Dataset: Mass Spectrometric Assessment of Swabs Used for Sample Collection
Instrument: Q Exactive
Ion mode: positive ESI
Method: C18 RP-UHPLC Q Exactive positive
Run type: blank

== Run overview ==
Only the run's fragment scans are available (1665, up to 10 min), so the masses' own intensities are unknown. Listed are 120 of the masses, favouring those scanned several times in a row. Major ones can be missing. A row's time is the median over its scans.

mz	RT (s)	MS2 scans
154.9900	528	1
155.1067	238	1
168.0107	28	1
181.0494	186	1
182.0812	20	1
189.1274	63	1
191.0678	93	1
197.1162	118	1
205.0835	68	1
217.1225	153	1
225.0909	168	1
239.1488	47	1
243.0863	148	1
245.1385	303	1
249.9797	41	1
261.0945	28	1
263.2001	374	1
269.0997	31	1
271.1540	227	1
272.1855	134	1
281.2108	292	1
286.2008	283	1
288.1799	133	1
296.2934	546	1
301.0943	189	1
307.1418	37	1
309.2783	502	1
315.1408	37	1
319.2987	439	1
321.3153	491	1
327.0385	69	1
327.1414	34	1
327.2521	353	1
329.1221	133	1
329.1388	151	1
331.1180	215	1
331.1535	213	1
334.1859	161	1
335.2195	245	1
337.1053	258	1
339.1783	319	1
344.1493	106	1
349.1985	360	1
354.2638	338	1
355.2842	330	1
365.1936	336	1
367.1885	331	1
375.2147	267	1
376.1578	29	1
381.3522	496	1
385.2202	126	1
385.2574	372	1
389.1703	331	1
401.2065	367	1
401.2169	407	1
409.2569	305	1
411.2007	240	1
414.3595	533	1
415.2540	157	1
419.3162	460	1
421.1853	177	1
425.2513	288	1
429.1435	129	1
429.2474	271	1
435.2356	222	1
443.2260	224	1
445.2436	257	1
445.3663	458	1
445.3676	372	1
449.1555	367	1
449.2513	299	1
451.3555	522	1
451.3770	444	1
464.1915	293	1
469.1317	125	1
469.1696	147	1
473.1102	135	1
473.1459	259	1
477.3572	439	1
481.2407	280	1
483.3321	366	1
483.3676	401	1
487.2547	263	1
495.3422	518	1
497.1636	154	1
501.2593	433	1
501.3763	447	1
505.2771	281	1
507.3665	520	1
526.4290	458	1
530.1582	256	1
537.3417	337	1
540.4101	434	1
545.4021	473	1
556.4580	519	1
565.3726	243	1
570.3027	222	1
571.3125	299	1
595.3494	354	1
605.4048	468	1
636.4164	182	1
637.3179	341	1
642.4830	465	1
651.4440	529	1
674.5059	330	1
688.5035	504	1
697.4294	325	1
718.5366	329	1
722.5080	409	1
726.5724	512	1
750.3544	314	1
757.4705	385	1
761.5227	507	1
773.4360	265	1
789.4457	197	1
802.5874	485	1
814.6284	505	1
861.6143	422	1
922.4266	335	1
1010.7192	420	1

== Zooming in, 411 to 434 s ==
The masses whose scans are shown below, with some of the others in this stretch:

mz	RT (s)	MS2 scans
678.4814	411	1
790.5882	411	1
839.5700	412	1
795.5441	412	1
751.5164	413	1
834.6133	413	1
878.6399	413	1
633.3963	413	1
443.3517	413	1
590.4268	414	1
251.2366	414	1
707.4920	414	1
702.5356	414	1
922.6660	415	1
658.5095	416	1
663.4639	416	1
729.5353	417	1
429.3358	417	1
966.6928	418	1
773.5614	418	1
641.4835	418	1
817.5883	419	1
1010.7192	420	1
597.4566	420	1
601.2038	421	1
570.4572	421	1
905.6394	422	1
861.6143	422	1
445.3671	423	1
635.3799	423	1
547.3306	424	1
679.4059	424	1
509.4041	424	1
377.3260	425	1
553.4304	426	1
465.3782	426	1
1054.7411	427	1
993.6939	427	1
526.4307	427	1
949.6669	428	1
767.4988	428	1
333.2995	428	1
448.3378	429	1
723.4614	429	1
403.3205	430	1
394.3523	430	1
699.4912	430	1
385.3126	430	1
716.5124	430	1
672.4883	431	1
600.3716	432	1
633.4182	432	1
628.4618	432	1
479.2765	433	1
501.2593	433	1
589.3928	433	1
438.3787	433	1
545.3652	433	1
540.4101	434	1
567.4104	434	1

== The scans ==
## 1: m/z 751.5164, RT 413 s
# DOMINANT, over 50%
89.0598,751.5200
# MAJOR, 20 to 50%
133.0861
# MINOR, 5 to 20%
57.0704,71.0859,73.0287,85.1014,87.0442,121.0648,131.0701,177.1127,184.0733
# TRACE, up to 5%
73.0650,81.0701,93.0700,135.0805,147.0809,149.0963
Ion C37H76NaO13+, likely [M+Na]+ of C37H76O13; structure open. Another ion of the same compound would help confirm this.
Fragment ions:
- 57.0704 = C4H9+
- 71.0859 = C5H11+
- 73.0287 = C3H5O2+
- 73.0650 = C4H9O+
- 81.0701 = C6H9+
- 85.1014 = C6H13+
- 87.0442 = C4H7O2+
- 89.0598 = C4H9O2+
- 93.0700 = C7H9+
- 121.0648 = C8H9O+
- 131.0701 = C6H11O3+
- 133.0861 = C6H13O3+
- 135.0805 = C9H11O+
- 147.0809 = C10H11O+
- 149.0963 = C10H13O+
- 177.1127 = C8H17O4+
- 751.5200 = C37H76NaO13+ precursor

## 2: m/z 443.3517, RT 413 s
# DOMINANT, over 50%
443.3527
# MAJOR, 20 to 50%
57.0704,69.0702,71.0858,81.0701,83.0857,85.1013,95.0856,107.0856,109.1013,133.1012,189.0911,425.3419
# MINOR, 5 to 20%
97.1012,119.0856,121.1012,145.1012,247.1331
Ion formula C29H47O3+; adduct and structure open.
Fragment ions:
- 57.0704 = C4H9+
- 69.0702 = C5H9+
- 71.0858 = C5H11+
- 81.0701 = C6H9+
- 83.0857 = C6H11+
- 85.1013 = C6H13+
- 95.0856 = C7H11+
- 97.1012 = C7H13+
- 107.0856 = C8H11+
- 109.1013 = C8H13+
- 119.0856 = C9H11+
- 133.1012 = C10H13+
- 145.1012 = C11H13+
- 189.0911 = C12H13O2+
- 247.1331 = C15H19O3+
- 425.3419 = C29H45O2+
- 443.3527 = C29H47O3+ precursor

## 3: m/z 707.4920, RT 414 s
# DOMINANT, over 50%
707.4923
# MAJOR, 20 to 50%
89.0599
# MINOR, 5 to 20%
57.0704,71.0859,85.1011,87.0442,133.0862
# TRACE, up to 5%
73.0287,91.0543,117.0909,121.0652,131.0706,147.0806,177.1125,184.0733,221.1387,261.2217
Ion C35H72NaO12+, likely [M+Na]+ of C35H72O12; structure open. Another ion of the same compound would help confirm this.
Fragment ions:
- 57.0704 = C4H9+
- 71.0859 = C5H11+
- 73.0287 = C3H5O2+
- 85.1011 = C6H13+
- 87.0442 = C4H7O2+
- 89.0599 = C4H9O2+
- 91.0543 = C7H7+
- 117.0909 = C6H13O2+
- 121.0652 = C8H9O+
- 131.0706 = C6H11O3+
- 133.0862 = C6H13O3+
- 147.0806 = C10H11O+
- 177.1125 = C8H17O4+
- 221.1387 = C10H21O5+
- 261.2217 = C18H29O+
- 707.4923 = C35H72NaO12+ precursor

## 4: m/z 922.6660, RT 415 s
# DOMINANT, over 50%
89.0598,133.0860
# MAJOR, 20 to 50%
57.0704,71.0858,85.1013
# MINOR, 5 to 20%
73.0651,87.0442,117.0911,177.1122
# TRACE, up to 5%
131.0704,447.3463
Tentatively CCCCCCCCCCCCCOCCOCCOCCOCCOCCOCCOCCOCCOCCOCCOCCOCCOCCOCCOCCOCCO or a related isomer (C45H92O17, [M+NH4]+).
Possible structures for C45H92O17 [M+NH4]+ (probability):
- CCCCCCCCCCCCCOCCOCCOCCOCCOCCOCCOCCOCCOCCOCCOCCOCCOCCOCCOCCOCCO, p=0.33
- CC(C)CCCCCCCCCCOCCOCCOCCOCCOCCOCCOCCOCCOCCOCCOCCOCCOCCOCCOCCOCCO, p=0.09
- not listed, p=0.58
Fragment ions:
- 57.0704 = C4H9+
- 71.0858 = C5H11+
- 73.0651 = C4H9O+
- 85.1013 = C6H13+
- 87.0442 = C4H7O2+
- 89.0598 = C4H9O2+
- 117.0911 = C6H13O2+
- 131.0704 = C6H11O3+
- 133.0860 = C6H13O3+
- 177.1122 = C8H17O4+
- 447.3463 = C28H47O4+

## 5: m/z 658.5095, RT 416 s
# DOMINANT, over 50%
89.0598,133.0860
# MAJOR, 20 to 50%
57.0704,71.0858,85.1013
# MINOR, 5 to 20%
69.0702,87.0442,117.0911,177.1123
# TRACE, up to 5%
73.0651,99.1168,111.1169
Tentatively C13-Alcohol-10-ethoxylate, CCCCCCCCCCCCCOCCOCCOCCOCCOCCOCCOCCOCCOCCOCCO or a related isomer (C33H68O11, [M+NH4]+).
Possible structures for C33H68O11 [M+NH4]+ (probability):
- C13-Alcohol-10-ethoxylate, CCCCCCCCCCCCCOCCOCCOCCOCCOCCOCCOCCOCCOCCOCCO, p=0.38
- CC(C)CCCCCCCCCCOCCOCCOCCOCCOCCOCCOCCOCCOCCOCCO, p=0.04
- not listed, p=0.58
Fragment ions:
- 57.0704 = C4H9+
- 69.0702 = C5H9+
- 71.0858 = C5H11+
- 73.0651 = C4H9O+
- 85.1013 = C6H13+
- 87.0442 = C4H7O2+
- 89.0598 = C4H9O2+
- 99.1168 = C7H15+
- 111.1169 = C8H15+
- 117.0911 = C6H13O2+
- 133.0860 = C6H13O3+
- 177.1123 = C8H17O4+

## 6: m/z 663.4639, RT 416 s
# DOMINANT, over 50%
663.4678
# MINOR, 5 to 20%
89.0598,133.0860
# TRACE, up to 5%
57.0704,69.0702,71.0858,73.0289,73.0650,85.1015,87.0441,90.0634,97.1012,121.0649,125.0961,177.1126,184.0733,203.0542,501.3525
Elutes with scan 5, and the two masses fit one molecule, C33H68O11, as [M+NH4]+ there and [M+Na]+ here. Tentatively C13-Alcohol-10-ethoxylate, CCCCCCCCCCCCCOCCOCCOCCOCCOCCOCCOCCOCCOCCOCCO or a related isomer (C33H68O11, [M+Na]+). Likely class: Organooxygen compounds. Another ion of the same compound would help confirm this.
Fragment ions:
- 57.0704 = C4H9+
- 69.0702 = C5H9+
- 71.0858 = C5H11+
- 73.0289 = C3H5O2+
- 73.0650 = C4H9O+
- 85.1015 = C6H13+
- 87.0441 = C4H7O2+
- 89.0598 = C4H9O2+
- 97.1012 = C7H13+
- 121.0649 = C8H9O+
- 125.0961 = C8H13O+
- 133.0860 = C6H13O3+
- 177.1126 = C8H17O4+
- 663.4678 = C33H68NaO11+ precursor

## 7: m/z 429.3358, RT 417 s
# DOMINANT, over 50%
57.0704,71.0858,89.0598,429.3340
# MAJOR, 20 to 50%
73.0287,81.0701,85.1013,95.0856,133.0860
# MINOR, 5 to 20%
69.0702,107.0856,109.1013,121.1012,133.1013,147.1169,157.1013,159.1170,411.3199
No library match. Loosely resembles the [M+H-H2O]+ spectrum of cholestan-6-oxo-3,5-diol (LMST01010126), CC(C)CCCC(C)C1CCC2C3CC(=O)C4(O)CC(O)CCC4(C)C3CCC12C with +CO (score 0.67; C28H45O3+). No confident formula. Low-mass fragments fit 159.1170 C12H15+, 157.1013 C12H13+, 147.1169 C11H15+, 133.1013 C10H13+, 133.0860 C6H13O3+, 109.1013 C8H13+, 107.0856 C8H11+, 95.0856 C7H11+, 89.0598 C4H9O2+, 85.1013 C6H13+, 81.0701 C6H9+, 73.0287 C3H5O2+, 71.0858 C5H11+, 69.0702 C5H9+, 57.0704 C4H9+. Commonly read as 133.0860 (polyethylene glycol unit), 89.0598 (polyethylene glycol unit), though other structures fit.

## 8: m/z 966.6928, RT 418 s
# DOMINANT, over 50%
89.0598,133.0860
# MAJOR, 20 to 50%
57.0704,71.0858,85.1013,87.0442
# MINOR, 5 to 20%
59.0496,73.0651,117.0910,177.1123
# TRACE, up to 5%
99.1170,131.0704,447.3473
Tentatively CCCCCCCCCCCCCOCCOCCOCCOCCOCCOCCOCCOCCOCCOCCOCCOCCOCCOCCOCCOCCOCCO or a related isomer (C47H96O18, [M+NH4]+).
Possible structures for C47H96O18 [M+NH4]+ (probability):
- CCCCCCCCCCCCCOCCOCCOCCOCCOCCOCCOCCOCCOCCOCCOCCOCCOCCOCCOCCOCCOCCO, p=0.28
- CC(C)CCCCCCCCCCOCCOCCOCCOCCOCCOCCOCCOCCOCCOCCOCCOCCOCCOCCOCCOCCOCCO, p=0.15
- not listed, p=0.57
Fragment ions:
- 57.0704 = C4H9+
- 59.0496 = C3H7O+
- 71.0858 = C5H11+
- 73.0651 = C4H9O+
- 85.1013 = C6H13+
- 87.0442 = C4H7O2+
- 89.0598 = C4H9O2+
- 99.1170 = C7H15+
- 117.0910 = C6H13O2+
- 131.0704 = C6H11O3+
- 133.0860 = C6H13O3+
- 177.1123 = C8H17O4+
- 447.3473 = C28H47O4+

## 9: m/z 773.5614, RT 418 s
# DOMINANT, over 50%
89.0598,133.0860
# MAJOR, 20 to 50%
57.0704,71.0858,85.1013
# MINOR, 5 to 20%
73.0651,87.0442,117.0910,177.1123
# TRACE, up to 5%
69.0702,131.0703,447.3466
Ion C39H81O14+, likely [M+H]+ of C39H80O14; structure open.
Possible structures for C39H80O14 [M+H]+ (probability):
- CCCCCCCCCCCCCOCCOCCOCCOCCOCCOCCOCCOCCOCCOCCOCCOCCOCCO, p=0.29
- CC(C)CCCCCCCCCCOCCOCCOCCOCCOCCOCCOCCOCCOCCOCCOCCOCCOCCO, p=0.04
- not listed, p=0.67
Fragment ions:
- 57.0704 = C4H9+
- 69.0702 = C5H9+
- 71.0858 = C5H11+
- 73.0651 = C4H9O+
- 85.1013 = C6H13+
- 87.0442 = C4H7O2+
- 89.0598 = C4H9O2+
- 117.0910 = C6H13O2+
- 131.0703 = C6H11O3+
- 133.0860 = C6H13O3+
- 177.1123 = C8H17O4+

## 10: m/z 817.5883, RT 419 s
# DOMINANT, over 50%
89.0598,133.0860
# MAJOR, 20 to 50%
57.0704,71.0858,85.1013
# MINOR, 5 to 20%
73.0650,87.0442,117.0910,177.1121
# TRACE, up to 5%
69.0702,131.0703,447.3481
Ion C41H85O15+, likely [M+H]+ of C41H84O15; structure open.
Fragment ions:
- 57.0704 = C4H9+
- 69.0702 = C5H9+
- 71.0858 = C5H11+
- 73.0650 = C4H9O+
- 85.1013 = C6H13+
- 87.0442 = C4H7O2+
- 89.0598 = C4H9O2+
- 117.0910 = C6H13O2+
- 131.0703 = C6H11O3+
- 133.0860 = C6H13O3+
- 177.1121 = C8H17O4+
- 447.3481 = C28H47O4+

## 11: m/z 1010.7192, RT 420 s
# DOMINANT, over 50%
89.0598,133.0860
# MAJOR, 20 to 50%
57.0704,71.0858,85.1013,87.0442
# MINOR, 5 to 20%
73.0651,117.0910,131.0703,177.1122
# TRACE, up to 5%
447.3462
Ion C49H104NO19+, likely [M+NH4]+ of C49H100O19; structure open.
Possible structures for C49H100O19 [M+NH4]+ (probability):
- CCCCCCCCCCCCCOCCOCCOCCOCCOCCOCCOCCOCCOCCOCCOCCOCCOCCOCCOCCOCCOCCOCCO, p=0.18
- CC(C)CCCCCCCCCCOCCOCCOCCOCCOCCOCCOCCOCCOCCOCCOCCOCCOCCOCCOCCOCCOCCOCCO, p=0.05
- not listed, p=0.77
Fragment ions:
- 57.0704 = C4H9+
- 71.0858 = C5H11+
- 73.0651 = C4H9O+
- 85.1013 = C6H13+
- 87.0442 = C4H7O2+
- 89.0598 = C4H9O2+
- 117.0910 = C6H13O2+
- 131.0703 = C6H11O3+
- 133.0860 = C6H13O3+
- 177.1122 = C8H17O4+
- 447.3462 = C28H47O4+

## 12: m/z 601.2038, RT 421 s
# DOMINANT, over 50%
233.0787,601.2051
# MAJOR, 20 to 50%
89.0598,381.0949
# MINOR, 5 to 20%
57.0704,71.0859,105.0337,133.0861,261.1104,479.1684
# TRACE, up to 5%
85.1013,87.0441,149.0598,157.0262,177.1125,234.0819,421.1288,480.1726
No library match. Formula candidates: C32H34NaO10+, score 0.22. Low-mass fragments fit 133.0861 C6H13O3+, 89.0598 C4H9O2+, 85.1013 C6H13+, 71.0859 C5H11+, 57.0704 C4H9+. Commonly read as 133.0861 (polyethylene glycol unit), 89.0598 (polyethylene glycol unit), though other structures fit.

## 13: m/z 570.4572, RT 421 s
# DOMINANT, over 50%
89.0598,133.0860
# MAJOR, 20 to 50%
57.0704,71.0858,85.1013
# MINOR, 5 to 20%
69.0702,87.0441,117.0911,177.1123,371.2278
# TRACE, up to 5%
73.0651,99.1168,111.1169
Tentatively CCCCCCCCCCCCCOCCOCCOCCOCCOCCOCCOCCOCCO or a related isomer (C29H60O9, [M+NH4]+).
Possible structures for C29H60O9 [M+NH4]+ (probability):
- CCCCCCCCCCCCCOCCOCCOCCOCCOCCOCCOCCOCCO, p=0.41
- CC(C)CCCCCCCCCCOCCOCCOCCOCCOCCOCCOCCOCCO, p=0.10
- not listed, p=0.49
Fragment ions:
- 57.0704 = C4H9+
- 69.0702 = C5H9+
- 71.0858 = C5H11+
- 73.0651 = C4H9O+
- 85.1013 = C6H13+
- 87.0441 = C4H7O2+
- 89.0598 = C4H9O2+
- 99.1168 = C7H15+
- 111.1169 = C8H15+
- 117.0911 = C6H13O2+
- 133.0860 = C6H13O3+
- 177.1123 = C8H17O4+
- 371.2278 = C16H35O9+

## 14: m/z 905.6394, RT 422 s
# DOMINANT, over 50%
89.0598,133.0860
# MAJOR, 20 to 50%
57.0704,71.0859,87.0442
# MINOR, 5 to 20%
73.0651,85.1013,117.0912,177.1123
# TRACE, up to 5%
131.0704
Tentative composition C45H93O17+.
Fragment ions:
- 57.0704 = C4H9+
- 71.0859 = C5H11+
- 73.0651 = C4H9O+
- 85.1013 = C6H13+
- 87.0442 = C4H7O2+
- 89.0598 = C4H9O2+
- 117.0912 = C6H13O2+
- 131.0704 = C6H11O3+
- 133.0860 = C6H13O3+
- 177.1123 = C8H17O4+

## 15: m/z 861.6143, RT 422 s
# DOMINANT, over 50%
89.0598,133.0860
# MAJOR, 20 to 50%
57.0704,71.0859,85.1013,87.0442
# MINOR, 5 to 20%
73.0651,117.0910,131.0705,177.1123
Tentatively CCCCCCCCCCCCCOCCOCCOCCOCCOCCOCCOCCOCCOCCOCCOCCOCCOCCOCCOCCO or a related isomer (C43H88O16, [M+H]+).
Fragment ions:
- 57.0704 = C4H9+
- 71.0859 = C5H11+
- 73.0651 = C4H9O+
- 85.1013 = C6H13+
- 87.0442 = C4H7O2+
- 89.0598 = C4H9O2+
- 117.0910 = C6H13O2+
- 131.0705 = C6H11O3+
- 133.0860 = C6H13O3+
- 177.1123 = C8H17O4+

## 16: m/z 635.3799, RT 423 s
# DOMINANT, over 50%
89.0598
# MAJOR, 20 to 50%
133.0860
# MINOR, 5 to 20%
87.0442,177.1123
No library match. Formula candidates: C35H55O10+, score 0.36. Low-mass fragments fit 133.0860 C6H13O3+, 89.0598 C4H9O2+, 87.0442 C4H7O2+. Commonly read as 133.0860 (polyethylene glycol unit), 89.0598 (polyethylene glycol unit), though other structures fit.

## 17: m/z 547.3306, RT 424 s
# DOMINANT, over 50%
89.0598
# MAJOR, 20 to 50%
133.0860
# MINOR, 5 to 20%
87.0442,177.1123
Likely dodecaethylene glycol, OCCOCCOCCOCCOCCOCCOCCOCCOCCOCCOCCOCCO or a close isomer (C24H50O13, [M+H]+). Likely class: Organooxygen compounds.
Possible structures for C24H50O13 [M+H]+ (probability):
- dodecaethylene glycol, OCCOCCOCCOCCOCCOCCOCCOCCOCCOCCOCCOCCO, p=0.42
- not listed, p=0.58
Fragment ions:
- 87.0442 = C4H7O2+
- 89.0598 = C4H9O2+
- 133.0860 = C6H13O3+
- 177.1123 = C8H17O4+

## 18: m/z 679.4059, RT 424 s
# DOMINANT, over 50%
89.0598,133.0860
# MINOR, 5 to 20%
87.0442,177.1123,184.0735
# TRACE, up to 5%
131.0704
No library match. Formula candidates: C37H59O11+, score 0.69. If right, neutral C37H58O11, [M+H]+. Under C37H59O11+: fragment formulas: 131.0704 C6H11O3+, 87.0442 C4H7O2+.

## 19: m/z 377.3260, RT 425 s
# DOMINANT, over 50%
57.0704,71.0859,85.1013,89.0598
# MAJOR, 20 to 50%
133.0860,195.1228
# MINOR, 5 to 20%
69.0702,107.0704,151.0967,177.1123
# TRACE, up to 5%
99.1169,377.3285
Tentatively 2-[2-[2-(2-tridecoxyethoxy)ethoxy]ethoxy]ethanol, CCCCCCCCCCCCCOCCOCCOCCOCCO or a related isomer (C21H44O5, [M+H]+).
Fragment ions:
- 57.0704 = C4H9+
- 69.0702 = C5H9+
- 71.0859 = C5H11+
- 85.1013 = C6H13+
- 99.1169 = C7H15+
- 107.0704 = C4H11O3+
- 151.0967 = C6H15O4+
- 195.1228 = C8H19O5+
- 377.3285 = C21H45O5+ precursor

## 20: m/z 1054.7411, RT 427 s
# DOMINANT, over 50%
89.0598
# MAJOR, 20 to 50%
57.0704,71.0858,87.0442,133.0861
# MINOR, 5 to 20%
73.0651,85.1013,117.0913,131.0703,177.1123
Tentative composition C51H108NO20+. Likely class: Organooxygen compounds.
Possible structures for C51H104O20 [M+NH4]+ (probability):
- CCCCCCCCCCCCCOCCOCCOCCOCCOCCOCCOCCOCCOCCOCCOCCOCCOCCOCCOCCOCCOCCOCCOCCO, p=0.24
- CC(C)CCCCCCCCCCOCCOCCOCCOCCOCCOCCOCCOCCOCCOCCOCCOCCOCCOCCOCCOCCOCCOCCOCCO, p=0.05
- not listed, p=0.71
Fragment ions:
- 57.0704 = C4H9+
- 71.0858 = C5H11+
- 73.0651 = C4H9O+
- 85.1013 = C6H13+
- 87.0442 = C4H7O2+
- 89.0598 = C4H9O2+
- 117.0913 = C6H13O2+
- 131.0703 = C6H11O3+
- 133.0861 = C6H13O3+
- 177.1123 = C8H17O4+

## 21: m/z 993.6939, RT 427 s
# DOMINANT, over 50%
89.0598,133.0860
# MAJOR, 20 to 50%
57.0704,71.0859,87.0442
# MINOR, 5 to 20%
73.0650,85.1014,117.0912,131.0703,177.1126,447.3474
Tentative composition C49H101O19+.
Fragment ions:
- 57.0704 = C4H9+
- 71.0859 = C5H11+
- 73.0650 = C4H9O+
- 85.1014 = C6H13+
- 87.0442 = C4H7O2+
- 89.0598 = C4H9O2+
- 117.0912 = C6H13O2+
- 131.0703 = C6H11O3+
- 133.0860 = C6H13O3+
- 177.1126 = C8H17O4+
- 447.3474 = C28H47O4+

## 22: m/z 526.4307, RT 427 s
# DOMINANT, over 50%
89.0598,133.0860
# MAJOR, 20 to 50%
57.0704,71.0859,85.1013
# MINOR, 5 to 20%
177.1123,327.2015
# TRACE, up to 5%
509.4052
Tentatively CCCCCCCCCCCCCOCCOCCOCCOCCOCCOCCOCCO or a related isomer (C27H56O8, [M+NH4]+).
Fragment ions:
- 57.0704 = C4H9+
- 71.0859 = C5H11+
- 85.1013 = C6H13+
- 327.2015 = C14H31O8+
- 509.4052 = C27H57O8+

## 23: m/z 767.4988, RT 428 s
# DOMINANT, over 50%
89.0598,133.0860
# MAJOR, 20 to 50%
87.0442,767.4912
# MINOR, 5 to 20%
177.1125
Tentative composition C48H67N2O6+. Another ion of the same compound would help confirm this.
Fragment ions:
- 87.0442 = C4H7O2+
- 767.4912 = C48H67N2O6+ precursor

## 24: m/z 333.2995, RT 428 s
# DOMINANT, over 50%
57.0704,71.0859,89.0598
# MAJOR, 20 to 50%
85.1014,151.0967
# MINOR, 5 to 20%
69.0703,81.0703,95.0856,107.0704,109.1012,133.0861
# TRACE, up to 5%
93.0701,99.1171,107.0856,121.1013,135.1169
Tentatively 2-[2-(2-tridecoxyethoxy)ethoxy]ethanol, CCCCCCCCCCCCCOCCOCCOCCO or a related isomer (C19H40O4, [M+H]+). Likely class: Organooxygen compounds.
Fragment ions:
- 57.0704 = C4H9+
- 69.0703 = C5H9+
- 71.0859 = C5H11+
- 81.0703 = C6H9+
- 85.1014 = C6H13+
- 93.0701 = C7H9+
- 95.0856 = C7H11+
- 99.1171 = C7H15+
- 107.0704 = C4H11O3+
- 107.0856 = C8H11+
- 109.1012 = C8H13+
- 135.1169 = C10H15+
- 151.0967 = C6H15O4+

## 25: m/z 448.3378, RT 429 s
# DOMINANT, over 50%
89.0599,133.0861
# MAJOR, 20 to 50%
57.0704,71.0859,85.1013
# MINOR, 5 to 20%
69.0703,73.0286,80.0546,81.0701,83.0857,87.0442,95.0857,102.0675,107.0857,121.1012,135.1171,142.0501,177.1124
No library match. Formula candidates: C22H46N3O6+, score 0.12. Low-mass fragments fit 142.0501 C6H8NO3+, 135.1171 C10H15+, 133.0861 C6H13O3+, 107.0857 C8H11+, 95.0857 C7H11+, 89.0599 C4H9O2+, 87.0442 C4H7O2+, 85.1013 C6H13+, 83.0857 C6H11+, 81.0701 C6H9+, 73.0286 C3H5O2+, 71.0859 C5H11+, 69.0703 C5H9+, 57.0704 C4H9+. Commonly read as 133.0861 (polyethylene glycol unit), 89.0599 (polyethylene glycol unit), though other structures fit.

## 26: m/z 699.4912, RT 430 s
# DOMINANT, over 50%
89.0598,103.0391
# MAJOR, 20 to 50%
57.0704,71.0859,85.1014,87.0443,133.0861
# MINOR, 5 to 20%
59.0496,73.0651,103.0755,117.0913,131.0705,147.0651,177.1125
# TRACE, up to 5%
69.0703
Tentative composition C35H71O13+. Another ion of the same compound would help confirm this.
Fragment ions:
- 57.0704 = C4H9+
- 59.0496 = C3H7O+
- 69.0703 = C5H9+
- 71.0859 = C5H11+
- 73.0651 = C4H9O+
- 85.1014 = C6H13+
- 87.0443 = C4H7O2+
- 89.0598 = C4H9O2+
- 103.0391 = C4H7O3+
- 103.0755 = C5H11O2+
- 117.0913 = C6H13O2+
- 131.0705 = C6H11O3+
- 133.0861 = C6H13O3+
- 147.0651 = C6H11O4+
- 177.1125 = C8H17O4+

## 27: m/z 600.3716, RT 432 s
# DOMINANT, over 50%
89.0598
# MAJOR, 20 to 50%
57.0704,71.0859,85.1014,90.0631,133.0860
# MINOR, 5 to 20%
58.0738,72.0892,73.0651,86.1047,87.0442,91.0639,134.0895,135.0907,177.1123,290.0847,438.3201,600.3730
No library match. No confident formula. Low-mass fragments fit 133.0860 C6H13O3+, 89.0598 C4H9O2+, 87.0442 C4H7O2+, 85.1014 C6H13+, 73.0651 C4H9O+, 71.0859 C5H11+, 57.0704 C4H9+. Commonly read as 133.0860 (polyethylene glycol unit), 89.0598 (polyethylene glycol unit), though other structures fit.

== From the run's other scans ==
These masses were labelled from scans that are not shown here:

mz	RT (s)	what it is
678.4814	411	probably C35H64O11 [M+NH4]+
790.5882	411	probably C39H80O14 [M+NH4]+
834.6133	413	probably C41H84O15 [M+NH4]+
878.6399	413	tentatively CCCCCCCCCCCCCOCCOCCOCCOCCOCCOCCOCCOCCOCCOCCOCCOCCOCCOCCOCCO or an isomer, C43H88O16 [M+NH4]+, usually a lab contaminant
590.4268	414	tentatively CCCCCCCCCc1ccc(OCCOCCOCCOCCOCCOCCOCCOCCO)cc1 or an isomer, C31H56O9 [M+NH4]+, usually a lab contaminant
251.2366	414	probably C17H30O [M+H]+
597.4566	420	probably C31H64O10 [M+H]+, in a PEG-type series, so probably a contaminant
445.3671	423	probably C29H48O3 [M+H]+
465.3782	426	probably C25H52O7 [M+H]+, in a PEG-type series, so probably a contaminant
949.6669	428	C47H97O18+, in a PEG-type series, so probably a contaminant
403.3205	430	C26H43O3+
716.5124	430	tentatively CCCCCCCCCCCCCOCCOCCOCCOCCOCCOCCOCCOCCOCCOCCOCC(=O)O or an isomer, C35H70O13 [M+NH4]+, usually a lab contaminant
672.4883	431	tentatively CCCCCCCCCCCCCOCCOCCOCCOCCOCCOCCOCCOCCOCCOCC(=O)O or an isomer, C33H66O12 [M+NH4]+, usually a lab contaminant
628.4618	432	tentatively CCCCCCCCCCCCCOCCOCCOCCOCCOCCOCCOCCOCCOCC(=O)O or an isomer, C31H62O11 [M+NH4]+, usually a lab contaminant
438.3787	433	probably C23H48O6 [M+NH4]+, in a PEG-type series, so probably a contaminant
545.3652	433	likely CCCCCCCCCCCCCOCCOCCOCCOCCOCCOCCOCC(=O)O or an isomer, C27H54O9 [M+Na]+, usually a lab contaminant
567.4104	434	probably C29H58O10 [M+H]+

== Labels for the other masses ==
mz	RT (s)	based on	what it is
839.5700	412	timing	probably [M+Na]+ of the molecule that gives 834.6133 (C41H84O15)
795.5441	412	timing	probably [M+Na]+ of the molecule that gives 790.5882 (C39H80O14)
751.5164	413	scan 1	probably C37H76O13 [M+Na]+
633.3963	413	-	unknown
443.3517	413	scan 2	C29H47O3+
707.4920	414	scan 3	probably C35H72O12 [M+Na]+
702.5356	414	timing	probably [M+NH4]+ of the molecule that gives 707.4920 (C35H72O12)
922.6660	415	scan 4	tentatively CCCCCCCCCCCCCOCCOCCOCCOCCOCCOCCOCCOCCOCCOCCOCCOCCOCCOCCOCCOCCO or an isomer, C45H92O17 [M+NH4]+, usually a lab contaminant
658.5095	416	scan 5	tentatively C13-Alcohol-10-ethoxylate or an isomer, C33H68O11 [M+NH4]+, usually a lab contaminant
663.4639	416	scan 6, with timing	probably [M+Na]+ of the molecule that gives 658.5095 (tentatively C13-Alcohol-10-ethoxylate or an isomer), usually a lab contaminant
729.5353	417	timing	probably [M+H]+ of the molecule that gives 751.5164 (C37H76O13)
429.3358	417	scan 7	unknown
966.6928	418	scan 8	tentatively CCCCCCCCCCCCCOCCOCCOCCOCCOCCOCCOCCOCCOCCOCCOCCOCCOCCOCCOCCOCCOCCO or an isomer, C47H96O18 [M+NH4]+, usually a lab contaminant
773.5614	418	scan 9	probably C39H80O14 [M+H]+, in a PEG-type series, so probably a contaminant
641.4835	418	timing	probably [M+H]+ of the molecule that gives 658.5095 (tentatively C13-Alcohol-10-ethoxylate or an isomer), usually a lab contaminant
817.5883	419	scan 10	probably C41H84O15 [M+H]+, in a PEG-type series, so probably a contaminant
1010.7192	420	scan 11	probably C49H100O19 [M+NH4]+
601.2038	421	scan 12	unknown
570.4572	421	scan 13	tentatively CCCCCCCCCCCCCOCCOCCOCCOCCOCCOCCOCCOCCO or an isomer, C29H60O9 [M+NH4]+, usually a lab contaminant
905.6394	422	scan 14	tentatively C45H93O17+, in a PEG-type series, so probably a contaminant
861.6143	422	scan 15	tentatively CCCCCCCCCCCCCOCCOCCOCCOCCOCCOCCOCCOCCOCCOCCOCCOCCOCCOCCOCCO or an isomer, C43H88O16 [M+H]+, usually a lab contaminant
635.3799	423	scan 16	unknown
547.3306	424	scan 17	likely dodecaethylene glycol or an isomer, C24H50O13 [M+H]+, usually a lab contaminant
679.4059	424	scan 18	unknown
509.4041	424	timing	probably [M+H]+ of the molecule that gives 526.4307 (tentatively CCCCCCCCCCCCCOCCOCCOCCOCCOCCOCCOCCO or an isomer), usually a lab contaminant
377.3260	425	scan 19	tentatively 2-[2-[2-(2-tridecoxyethoxy)ethoxy]ethoxy]ethanol or an isomer, C21H44O5 [M+H]+, usually a lab contaminant
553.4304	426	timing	probably [M+H]+ of the molecule that gives 570.4572 (tentatively CCCCCCCCCCCCCOCCOCCOCCOCCOCCOCCOCCOCCO or an isomer), usually a lab contaminant
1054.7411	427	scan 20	tentatively C51H108NO20+
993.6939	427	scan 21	tentatively C49H101O19+, in a PEG-type series, so probably a contaminant
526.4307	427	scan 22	tentatively CCCCCCCCCCCCCOCCOCCOCCOCCOCCOCCOCCO or an isomer, C27H56O8 [M+NH4]+, usually a lab contaminant
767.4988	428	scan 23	tentatively C48H67N2O6+
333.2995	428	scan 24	tentatively 2-[2-(2-tridecoxyethoxy)ethoxy]ethanol or an isomer, C19H40O4 [M+H]+, usually a lab contaminant
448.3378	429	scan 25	unknown
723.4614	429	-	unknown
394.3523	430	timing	probably [M+NH4]+ of the molecule that gives 377.3260 (C21H44O5), usually a lab contaminant
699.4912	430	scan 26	tentatively C35H71O13+
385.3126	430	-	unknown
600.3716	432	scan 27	unknown
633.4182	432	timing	probably [M+Na]+ of the molecule that gives 628.4618 (C31H62O11), usually a lab contaminant
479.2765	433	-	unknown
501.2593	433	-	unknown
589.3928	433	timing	probably [M+Na]+ of the molecule that gives 567.4104 (C29H58O10)
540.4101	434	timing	probably [M+NH4]+ of the molecule that gives 545.3652 (likely CCCCCCCCCCCCCOCCOCCOCCOCCOCCOCCOCC(=O)O or an isomer), usually a lab contaminant

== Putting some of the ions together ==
- At 411 s, 2 masses probably come from one molecule, C39H80O14: 790.5882 [M+NH4]+ and 795.5441 [M+Na]+.
- At 413 s, 2 masses probably come from one molecule, C37H76O13: 751.5164 [M+Na]+ and 729.5353 [M+H]+.
- At 413 s, 2 masses probably come from one molecule, C41H84O15: 834.6133 [M+NH4]+ and 839.5700 [M+Na]+.
- At 414 s, 2 masses probably come from one molecule, C35H72O12: 707.4920 [M+Na]+ and 702.5356 [M+NH4]+.
- At 416 s, 3 masses probably come from one molecule, tentatively C13-Alcohol-10-ethoxylate or an isomer (C33H68O11), usually a lab contaminant: 658.5095 [M+NH4]+, 641.4835 [M+H]+ and 663.4639 [M+Na]+.
- At 421 s, 2 masses probably come from one molecule, tentatively CCCCCCCCCCCCCOCCOCCOCCOCCOCCOCCOCCOCCO or an isomer (C29H60O9), usually a lab contaminant: 570.4572 [M+NH4]+ and 553.4304 [M+H]+.
- At 425 s, 2 masses probably come from one molecule, tentatively 2-[2-[2-(2-tridecoxyethoxy)ethoxy]ethoxy]ethanol or an isomer (C21H44O5), usually a lab contaminant: 377.3260 [M+H]+ and 394.3523 [M+NH4]+.
- At 427 s, 2 masses probably come from one molecule, tentatively CCCCCCCCCCCCCOCCOCCOCCOCCOCCOCCOCCO or an isomer (C27H56O8), usually a lab contaminant: 526.4307 [M+NH4]+ and 509.4041 [M+H]+.
- At 432 s, 2 masses probably come from one molecule, tentatively CCCCCCCCCCCCCOCCOCCOCCOCCOCCOCCOCCOCCOCC(=O)O or an isomer (C31H62O11), usually a lab contaminant: 628.4618 [M+NH4]+ and 633.4182 [M+Na]+.
- At 433 s, 2 masses probably come from one molecule, likely CCCCCCCCCCCCCOCCOCCOCCOCCOCCOCCOCC(=O)O or an isomer (C27H54O9), usually a lab contaminant: 545.3652 [M+Na]+ and 540.4101 [M+NH4]+.
- At 434 s, 2 masses probably come from one molecule, C29H58O10: 567.4104 [M+H]+ and 589.3928 [M+Na]+.